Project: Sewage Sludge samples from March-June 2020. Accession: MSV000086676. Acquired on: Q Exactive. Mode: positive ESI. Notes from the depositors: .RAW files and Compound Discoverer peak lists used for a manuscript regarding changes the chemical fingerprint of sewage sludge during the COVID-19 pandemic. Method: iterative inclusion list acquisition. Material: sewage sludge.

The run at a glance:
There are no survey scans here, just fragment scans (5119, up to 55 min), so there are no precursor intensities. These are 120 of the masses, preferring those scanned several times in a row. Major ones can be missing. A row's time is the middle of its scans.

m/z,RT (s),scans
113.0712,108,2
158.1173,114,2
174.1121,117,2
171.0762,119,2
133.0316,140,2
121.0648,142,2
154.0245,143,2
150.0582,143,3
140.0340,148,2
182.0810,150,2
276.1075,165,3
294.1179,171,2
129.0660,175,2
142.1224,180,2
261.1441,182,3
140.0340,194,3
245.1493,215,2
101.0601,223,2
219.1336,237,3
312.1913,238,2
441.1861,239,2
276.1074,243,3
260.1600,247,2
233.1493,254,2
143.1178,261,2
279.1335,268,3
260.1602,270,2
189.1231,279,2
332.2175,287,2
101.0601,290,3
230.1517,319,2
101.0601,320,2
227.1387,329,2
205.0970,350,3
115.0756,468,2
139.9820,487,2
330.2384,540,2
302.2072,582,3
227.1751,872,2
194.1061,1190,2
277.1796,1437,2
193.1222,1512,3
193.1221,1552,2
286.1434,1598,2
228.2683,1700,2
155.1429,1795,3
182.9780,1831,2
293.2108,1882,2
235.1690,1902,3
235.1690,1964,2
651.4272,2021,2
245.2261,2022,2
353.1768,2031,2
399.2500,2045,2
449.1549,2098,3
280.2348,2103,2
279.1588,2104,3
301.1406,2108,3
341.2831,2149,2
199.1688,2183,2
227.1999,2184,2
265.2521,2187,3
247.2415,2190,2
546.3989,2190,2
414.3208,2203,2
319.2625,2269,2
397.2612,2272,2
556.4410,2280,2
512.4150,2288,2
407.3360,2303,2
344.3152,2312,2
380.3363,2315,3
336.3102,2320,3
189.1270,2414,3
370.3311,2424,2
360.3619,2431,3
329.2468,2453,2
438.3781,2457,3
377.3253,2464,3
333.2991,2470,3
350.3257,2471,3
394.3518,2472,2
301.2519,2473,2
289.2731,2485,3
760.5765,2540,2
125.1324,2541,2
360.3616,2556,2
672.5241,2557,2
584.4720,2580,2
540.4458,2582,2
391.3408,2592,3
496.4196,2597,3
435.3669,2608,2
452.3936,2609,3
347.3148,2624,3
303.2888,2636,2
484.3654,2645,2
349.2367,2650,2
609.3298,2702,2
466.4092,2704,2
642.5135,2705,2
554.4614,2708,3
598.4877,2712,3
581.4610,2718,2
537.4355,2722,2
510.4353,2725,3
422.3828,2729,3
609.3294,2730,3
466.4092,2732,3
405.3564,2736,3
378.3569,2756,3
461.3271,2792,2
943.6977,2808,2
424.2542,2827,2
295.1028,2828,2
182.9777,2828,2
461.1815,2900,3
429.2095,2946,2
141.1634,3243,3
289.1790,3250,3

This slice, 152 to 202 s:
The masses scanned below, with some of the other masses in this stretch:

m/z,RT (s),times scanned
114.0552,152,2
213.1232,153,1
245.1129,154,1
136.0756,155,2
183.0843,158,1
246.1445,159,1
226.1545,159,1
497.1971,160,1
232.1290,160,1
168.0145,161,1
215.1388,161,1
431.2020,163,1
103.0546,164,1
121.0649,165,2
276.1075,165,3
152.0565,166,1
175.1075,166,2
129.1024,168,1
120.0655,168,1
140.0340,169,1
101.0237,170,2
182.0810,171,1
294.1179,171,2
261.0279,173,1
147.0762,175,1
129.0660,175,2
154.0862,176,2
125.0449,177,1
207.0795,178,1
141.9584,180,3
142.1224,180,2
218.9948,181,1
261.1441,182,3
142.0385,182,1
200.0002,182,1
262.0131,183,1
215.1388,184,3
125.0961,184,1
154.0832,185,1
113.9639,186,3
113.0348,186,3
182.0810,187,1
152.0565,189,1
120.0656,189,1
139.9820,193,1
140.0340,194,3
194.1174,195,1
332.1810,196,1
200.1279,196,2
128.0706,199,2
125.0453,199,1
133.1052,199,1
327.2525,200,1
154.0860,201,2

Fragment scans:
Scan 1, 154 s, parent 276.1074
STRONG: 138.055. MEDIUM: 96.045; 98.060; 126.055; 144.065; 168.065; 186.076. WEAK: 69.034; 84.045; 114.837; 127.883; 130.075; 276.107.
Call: [M+H-H2O]+ of C11H19NO8; probably N-Acetylmuramic Acid, CC(=O)NC1C(O)OC(CO)C(O)C1OC(C)C(=O)O or a near isomer. (p = 0.81). Class: Organooxygen compounds.
Structure candidates, most likely first:
N-Acetylmuramic Acid, CC(=O)NC1C(O)OC(CO)C(O)C1OC(C)C(=O)O as [M+H-H2O]+, p=0.46
CC(O)=NC1C2OCC(O2)C(O)C1OC(C)C(=O)O as [M+H]+, p=0.13
not listed, p=0.41
Peaks:
276.107 precursor
186.076 C8H12NO4+ (C3H6O3 lost)
168.065 C8H10NO3+
144.065 C6H10NO3+
138.055 C7H8NO2+
126.055 C6H8NO2+
98.060 C5H8NO+
96.045 C5H6NO+
84.045 C4H6NO+
69.034 C4H5O+

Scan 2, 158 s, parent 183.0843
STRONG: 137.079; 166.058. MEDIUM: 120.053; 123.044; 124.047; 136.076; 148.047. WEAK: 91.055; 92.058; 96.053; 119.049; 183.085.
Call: The ion is C9H12NO3+. The selected precursor is its M+1 isotope peak.

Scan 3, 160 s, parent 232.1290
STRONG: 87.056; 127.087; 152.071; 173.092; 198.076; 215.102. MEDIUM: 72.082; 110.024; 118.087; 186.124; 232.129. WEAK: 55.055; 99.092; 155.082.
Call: Likely formula C9H17N3O4 ([M+H]+, ion C9H18N3O4+). (p = 0.99). Class: Carboxylic acids and derivatives.
Structure candidates for C9H17N3O4 [M+H]+, most likely first:
Asn-Val, CC(C)C(NC(=O)C(N)CC(N)=O)C(=O)O, p=0.32
not listed, p=0.68
Peaks:
232.129 precursor
186.124 C8H16N3O2+ (CH2O2 lost)
173.092 C7H13N2O3+ (C2H5NO lost)
155.082 C7H11N2O2+ (C2H7NO2 lost)
152.071 C8H10NO2+
127.087 C6H11N2O+
118.087 C5H12NO2+
110.024 C5H4NO2+
99.092 C5H11N2+
87.056 C3H7N2O+
72.082 C4H10N+
55.055 C4H7+

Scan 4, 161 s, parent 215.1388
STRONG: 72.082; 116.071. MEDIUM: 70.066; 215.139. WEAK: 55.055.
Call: [M+H]+ of C10H18N2O3; probably Valylproline, CC(C)C(N)C(=O)N1CCCC1C(=O)O or a near isomer. (p = 0.77). Class: Carboxylic acids and derivatives.
Peaks:
215.139 precursor
116.071 C5H10NO2+ (C5H9NO lost)
72.082 C4H10N+
70.066 C4H8N+

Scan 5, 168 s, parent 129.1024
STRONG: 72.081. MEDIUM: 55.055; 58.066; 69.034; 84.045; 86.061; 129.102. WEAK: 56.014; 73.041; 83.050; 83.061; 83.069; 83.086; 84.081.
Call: The ion is C6H13N2O+. (p = 0.94). Class: Carboxylic acids and derivatives. Possibly formed in the source.
Peaks:
129.102 precursor
86.061 C4H8NO+ (C2H5N lost)
84.081 C5H10N+ (CH3NO lost)
84.045 C4H6NO+ (C2H7N lost)
83.061 C4H7N2+ (C2H6O lost)
83.050 C5H7O+ (CH6N2 lost)
73.041 C2H5N2O+ (C4H8 lost)
72.081 C4H10N+ (C2H3NO lost)
69.034 C4H5O+ (C2H8N2 lost)
58.066 C3H8N+ (C3H5NO lost)
56.014 C2H2NO+ (C4H11N lost)
55.055 C4H7+ (C2H6N2O lost)

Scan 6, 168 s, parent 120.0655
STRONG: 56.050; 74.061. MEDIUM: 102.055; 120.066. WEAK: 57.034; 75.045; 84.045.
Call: Likely formula C4H9NO3 ([M+H]+, ion C4H10NO3+). (p = 1.00). Class: Carboxylic acids and derivatives.
Peaks:
120.066 precursor
102.055 C4H8NO2+ (H2O lost)
74.061 C3H8NO+ (CH2O2 lost)
57.034 C3H5O+ (CH5NO2 lost)
56.050 C3H6N+ (CH2O2 + H2O lost)

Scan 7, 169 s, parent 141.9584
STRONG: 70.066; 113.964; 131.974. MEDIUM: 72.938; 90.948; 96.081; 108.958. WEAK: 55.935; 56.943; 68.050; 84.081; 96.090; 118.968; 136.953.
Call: Likely inorganic or metal-containing ion. (p = 0.80)

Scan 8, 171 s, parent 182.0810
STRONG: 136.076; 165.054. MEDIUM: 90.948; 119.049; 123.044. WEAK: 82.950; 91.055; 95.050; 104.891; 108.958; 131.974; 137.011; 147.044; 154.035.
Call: Likely Tyrosine, NC(Cc1ccc(O)cc1)C(=O)O (C9H11NO3, [M+H]+). (p = 0.89). Class: Carboxylic acids and derivatives.
Structure candidates for C9H11NO3 [M+H]+, most likely first:
Tyrosine, NC(Cc1ccc(O)cc1)C(=O)O, p=0.89
not listed, p=0.11
Peaks:
165.054 C9H9O3+ (NH3 lost)
147.044 C9H7O2+ (H2O + NH3 lost)
136.076 C8H10NO+ tyrosine immonium
123.044 C7H7O2+ (C2H5NO lost)
119.049 C8H7O+ (CH5NO2 lost)
95.050 C6H7O+ (C3H5NO2 lost)
91.055 C7H7+ benzyl/tropylium

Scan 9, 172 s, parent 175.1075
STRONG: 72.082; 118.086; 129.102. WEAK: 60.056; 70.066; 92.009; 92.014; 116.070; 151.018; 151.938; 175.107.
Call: [M+H]+ of C7H14N2O3; probably Gly-Val, CC(C)C(NC(=O)CN)C(=O)O or a near isomer. (p = 0.81). Class: Carboxylic acids and derivatives.
Peaks:
175.107 precursor
129.102 C6H13N2O+ (CH2O2 lost)
118.086 C5H12NO2+ (C2H3NO lost)
72.082 C4H10N+
70.066 C4H8N+

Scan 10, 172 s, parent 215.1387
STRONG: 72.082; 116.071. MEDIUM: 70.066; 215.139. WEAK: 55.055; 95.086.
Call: [M+H]+ of C10H18N2O3; probably Valylproline, CC(C)C(N)C(=O)N1CCCC1C(=O)O or a near isomer. (p = 0.77). Class: Carboxylic acids and derivatives.
Peaks:
215.139 precursor
116.071 C5H10NO2+ (C5H9NO lost)
72.082 C4H10N+
70.066 C4H8N+

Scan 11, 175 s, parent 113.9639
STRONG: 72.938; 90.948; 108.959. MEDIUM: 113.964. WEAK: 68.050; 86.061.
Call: Likely iron adduct ion: FeC2H4NO+. (p = 0.97)

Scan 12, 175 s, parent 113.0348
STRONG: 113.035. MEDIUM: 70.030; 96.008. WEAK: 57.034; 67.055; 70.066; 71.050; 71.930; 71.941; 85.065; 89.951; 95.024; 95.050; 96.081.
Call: [M+H]+ of C4H4N2O2; best candidate, uncertain: Uracil, O=c1cc[nH]c(=O)[nH]1. (p = 0.62).
Structure candidates for C4H4N2O2 [M+H]+, most likely first:
Uracil, O=c1cc[nH]c(=O)[nH]1, p=0.62
not listed, p=0.38
Peaks:
113.035 precursor
96.008 C4H2NO2+ (NH3 lost)
95.024 C4H3N2O+ (H2O lost)
70.030 C3H4NO+ (HNCO lost)
57.034 C3H5O+ (CN2O lost)

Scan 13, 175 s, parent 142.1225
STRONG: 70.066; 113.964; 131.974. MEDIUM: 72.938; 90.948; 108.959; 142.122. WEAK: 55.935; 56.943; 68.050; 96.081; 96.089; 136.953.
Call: The ion is C8H16NO+. Some main peaks are unassigned, so the spectrum may be mixed.

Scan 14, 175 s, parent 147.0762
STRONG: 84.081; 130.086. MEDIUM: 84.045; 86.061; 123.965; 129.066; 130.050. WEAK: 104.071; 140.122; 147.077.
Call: Likely formula C5H10N2O3 ([M+H]+, ion C5H11N2O3+).

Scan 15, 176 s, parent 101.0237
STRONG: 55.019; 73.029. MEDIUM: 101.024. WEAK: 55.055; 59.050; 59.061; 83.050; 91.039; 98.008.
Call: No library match. No confident formula. Neutral losses: CO to 73.029, CH2O2 to 55.019.

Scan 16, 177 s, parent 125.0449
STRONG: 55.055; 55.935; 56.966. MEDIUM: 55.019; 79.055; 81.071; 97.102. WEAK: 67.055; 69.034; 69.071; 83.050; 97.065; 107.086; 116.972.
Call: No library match. No confident formula.

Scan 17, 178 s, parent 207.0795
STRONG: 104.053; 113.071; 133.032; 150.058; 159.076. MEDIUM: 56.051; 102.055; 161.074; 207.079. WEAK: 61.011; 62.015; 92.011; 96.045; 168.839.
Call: Neutral formula C7H14N2O3S ([M+H]+); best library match Glycyl-dl-methionine, SMILES CSCCC(NC(=O)CN)C(=O)O. Compound class: Carboxylic acids and derivatives.
Peaks:
207.079 precursor
161.074 C6H13N2OS+ (CH2O2 lost)
159.076 C6H11N2O3+ (CH4S lost)
150.058 C5H12NO2S+ (C2H3NO lost)
133.032 C5H9O2S+ (C2H6N2O lost)
113.071 C5H9N2O+ (C2H6O2S lost)
104.053 C4H10NS+
102.055 C4H8NO2+
96.045 C5H6NO+
61.011 C2H5S+
56.051 C3H6N+

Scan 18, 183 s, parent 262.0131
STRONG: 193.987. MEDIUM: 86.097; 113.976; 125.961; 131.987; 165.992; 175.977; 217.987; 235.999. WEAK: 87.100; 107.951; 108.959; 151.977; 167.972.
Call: Likely inorganic or metal-containing ion. (p = 0.80)

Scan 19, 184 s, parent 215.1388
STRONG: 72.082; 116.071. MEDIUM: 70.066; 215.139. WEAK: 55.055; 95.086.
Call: [M+H]+ of C10H18N2O3; probably Valylproline, CC(C)C(N)C(=O)N1CCCC1C(=O)O or a near isomer. (p = 0.77). Class: Carboxylic acids and derivatives.
Peaks:
215.139 precursor
116.071 C5H10NO2+ (C5H9NO lost)
72.082 C4H10N+
70.066 C4H8N+

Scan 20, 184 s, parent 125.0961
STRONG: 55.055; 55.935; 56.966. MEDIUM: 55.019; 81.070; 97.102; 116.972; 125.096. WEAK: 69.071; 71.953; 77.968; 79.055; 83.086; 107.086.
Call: The ion is C8H13O+. Some main peaks are unassigned, so the spectrum may be mixed.

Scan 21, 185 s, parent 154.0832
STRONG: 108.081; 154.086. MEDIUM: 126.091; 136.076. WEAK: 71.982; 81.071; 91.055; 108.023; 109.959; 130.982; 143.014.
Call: Likely formula C8H11NO2 ([M+H]+, ion C8H12NO2+). (p = 0.70).
Peaks:
154.086 precursor
136.076 C8H10NO+ (H2O lost)
126.091 C7H12NO+ (CO lost)
108.081 C7H10N+ (CH2O2 lost)
91.055 C7H7+ (CH5NO2 lost)
81.071 C6H9+ (C2H3NO2 lost)

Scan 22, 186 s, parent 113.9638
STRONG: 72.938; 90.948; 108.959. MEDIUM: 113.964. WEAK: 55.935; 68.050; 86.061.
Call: Likely iron adduct ion: FeC2H4NO+. (p = 0.97)

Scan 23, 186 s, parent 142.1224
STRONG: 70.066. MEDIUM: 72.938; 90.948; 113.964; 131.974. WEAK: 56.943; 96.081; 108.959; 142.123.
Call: The ion is C8H16NO+. (p = 0.99).
Peaks:
142.123 precursor
70.066 C4H8N+ (C4H8O lost)

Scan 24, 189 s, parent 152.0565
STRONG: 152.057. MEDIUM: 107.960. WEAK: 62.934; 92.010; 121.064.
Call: Ion formula probably C5H6N5O+. A better scan would help confirm this.

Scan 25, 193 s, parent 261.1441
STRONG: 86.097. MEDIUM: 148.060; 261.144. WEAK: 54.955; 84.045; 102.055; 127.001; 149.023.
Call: [M+H]+ of C11H20N2O5; probably Leu-Glu, CC(C)CC(N)C(=O)NC(CCC(=O)O)C(=O)O or a near isomer. (p = 0.88). Class: Carboxylic acids and derivatives.
Peaks:
261.144 precursor
148.060 C5H10NO4+
86.097 C5H12N+
84.045 C4H6NO+

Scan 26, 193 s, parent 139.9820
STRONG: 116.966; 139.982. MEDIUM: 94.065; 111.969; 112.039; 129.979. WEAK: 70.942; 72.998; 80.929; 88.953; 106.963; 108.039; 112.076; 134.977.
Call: Likely inorganic or metal-containing ion. (p = 0.65)

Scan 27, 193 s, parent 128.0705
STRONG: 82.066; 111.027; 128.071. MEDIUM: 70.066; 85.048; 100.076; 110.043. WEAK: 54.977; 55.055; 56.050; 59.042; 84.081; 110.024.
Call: The ion is C6H10NO2+. Possibly formed in the source.

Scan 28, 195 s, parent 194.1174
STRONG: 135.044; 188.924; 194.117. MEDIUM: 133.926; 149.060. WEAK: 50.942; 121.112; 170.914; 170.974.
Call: The ion is C11H16NO2+.

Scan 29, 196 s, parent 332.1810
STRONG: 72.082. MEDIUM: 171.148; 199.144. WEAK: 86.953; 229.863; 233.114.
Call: Likely formula C14H25N3O6 ([M+H]+, ion C14H26N3O6+). (p = 1.00). Class: Polypeptides.
Structure candidates for C14H25N3O6 [M+H]+, most likely first:
Val-Val-Asp, CC(C)C(N)C(=O)NC(C(=O)NC(CC(=O)O)C(=O)O)C(C)C, p=0.48
not listed, p=0.52
Peaks:
233.114 C9H17N2O5+ (C5H9NO lost)
199.144 C10H19N2O2+
72.082 C4H10N+

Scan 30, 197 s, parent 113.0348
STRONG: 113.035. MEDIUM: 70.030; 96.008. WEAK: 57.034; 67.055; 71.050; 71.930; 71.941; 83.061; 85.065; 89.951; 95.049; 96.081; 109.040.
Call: Likely Uracil, O=c1cc[nH]c(=O)[nH]1 (C4H4N2O2, [M+H]+).

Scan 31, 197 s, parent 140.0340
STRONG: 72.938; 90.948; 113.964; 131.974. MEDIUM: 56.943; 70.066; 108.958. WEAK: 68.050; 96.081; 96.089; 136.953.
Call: Ion formula probably C6H6NO3+. A better scan would help confirm this. Some main peaks are unassigned, so the spectrum may be mixed.

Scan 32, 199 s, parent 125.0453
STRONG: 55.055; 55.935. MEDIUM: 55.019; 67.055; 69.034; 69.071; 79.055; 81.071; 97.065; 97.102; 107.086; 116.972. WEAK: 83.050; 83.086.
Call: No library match. No confident formula.

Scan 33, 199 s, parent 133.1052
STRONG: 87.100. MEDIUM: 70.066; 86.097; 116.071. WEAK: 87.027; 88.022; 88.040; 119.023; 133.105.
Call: Ion formula probably C6H14NO2+. The selected precursor is its M+1 isotope peak.

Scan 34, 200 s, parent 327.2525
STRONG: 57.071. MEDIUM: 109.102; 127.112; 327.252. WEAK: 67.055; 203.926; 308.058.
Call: Ion formula probably C19H35O4+.
Peaks:
327.252 precursor
127.112 C8H15O+
109.102 C8H13+
67.055 C5H7+
57.071 C4H9+

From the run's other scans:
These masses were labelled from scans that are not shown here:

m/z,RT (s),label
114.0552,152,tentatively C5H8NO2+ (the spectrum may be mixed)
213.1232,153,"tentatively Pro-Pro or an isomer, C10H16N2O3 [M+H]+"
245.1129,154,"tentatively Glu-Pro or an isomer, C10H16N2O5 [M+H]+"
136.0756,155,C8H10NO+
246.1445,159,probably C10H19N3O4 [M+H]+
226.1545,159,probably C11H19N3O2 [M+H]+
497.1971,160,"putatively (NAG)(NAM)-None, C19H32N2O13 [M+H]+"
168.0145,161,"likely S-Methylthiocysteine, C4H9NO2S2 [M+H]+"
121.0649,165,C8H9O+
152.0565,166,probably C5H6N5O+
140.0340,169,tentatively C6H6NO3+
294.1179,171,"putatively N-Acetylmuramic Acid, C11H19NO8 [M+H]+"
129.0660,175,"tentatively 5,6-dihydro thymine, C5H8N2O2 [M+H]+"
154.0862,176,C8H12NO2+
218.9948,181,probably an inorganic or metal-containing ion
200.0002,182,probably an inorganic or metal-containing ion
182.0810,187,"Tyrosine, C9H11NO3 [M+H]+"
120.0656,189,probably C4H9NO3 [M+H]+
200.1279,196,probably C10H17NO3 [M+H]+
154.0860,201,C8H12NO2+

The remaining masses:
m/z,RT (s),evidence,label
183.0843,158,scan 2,perhaps an isotope peak of C9H12NO3+
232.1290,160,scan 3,probably C9H17N3O4 [M+H]+
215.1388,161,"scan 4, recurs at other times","likely Valylproline or an isomer, C10H18N2O3 [M+H]+ (perhaps background, or a peak's tail)"
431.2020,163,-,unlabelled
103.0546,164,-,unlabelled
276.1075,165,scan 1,"likely N-Acetylmuramic Acid or an isomer, C11H19NO8 [M+H-H2O]+"
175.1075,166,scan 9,"likely Gly-Val or an isomer, C7H14N2O3 [M+H]+"
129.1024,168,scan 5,C6H13N2O+
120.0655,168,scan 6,probably C4H9NO3 [M+H]+
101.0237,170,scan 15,unlabelled
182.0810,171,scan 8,"likely Tyrosine, C9H11NO3 [M+H]+"
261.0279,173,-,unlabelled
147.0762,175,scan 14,probably C5H10N2O3 [M+H]+
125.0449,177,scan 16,unlabelled
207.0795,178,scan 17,"putatively Glycyl-dl-methionine, C7H14N2O3S [M+H]+"
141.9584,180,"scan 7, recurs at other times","probably an inorganic or metal-containing ion (perhaps background, or a peak's tail)"
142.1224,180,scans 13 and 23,probably C8H16NO+ (the spectrum may be mixed)
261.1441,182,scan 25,"likely Leu-Glu or an isomer, C11H20N2O5 [M+H]+"
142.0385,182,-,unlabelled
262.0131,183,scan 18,probably an inorganic or metal-containing ion
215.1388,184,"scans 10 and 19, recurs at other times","likely Valylproline or an isomer, C10H18N2O3 [M+H]+ (perhaps background, or a peak's tail)"
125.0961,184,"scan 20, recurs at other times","probably C8H13O+ (the spectrum may be mixed) (perhaps background, or a peak's tail)"
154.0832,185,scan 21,probably C8H11NO2 [M+H]+
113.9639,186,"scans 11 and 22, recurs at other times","probably an iron adduct ion (perhaps background, or a peak's tail)"
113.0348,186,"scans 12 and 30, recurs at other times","likely Uracil, C4H4N2O2 [M+H]+ (perhaps background, or a peak's tail)"
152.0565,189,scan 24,tentatively C5H6N5O+
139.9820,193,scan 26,probably an inorganic or metal-containing ion
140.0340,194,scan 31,tentatively C6H6NO3+ (the spectrum may be mixed)
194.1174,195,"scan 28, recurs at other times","probably C11H16NO2+ (perhaps background, or a peak's tail)"
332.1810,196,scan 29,probably C14H25N3O6 [M+H]+
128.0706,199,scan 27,probably C6H10NO2+
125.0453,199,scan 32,unlabelled
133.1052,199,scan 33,perhaps an isotope peak of C6H14NO2+
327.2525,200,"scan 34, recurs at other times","tentatively C19H35O4+ (perhaps background, or a peak's tail)"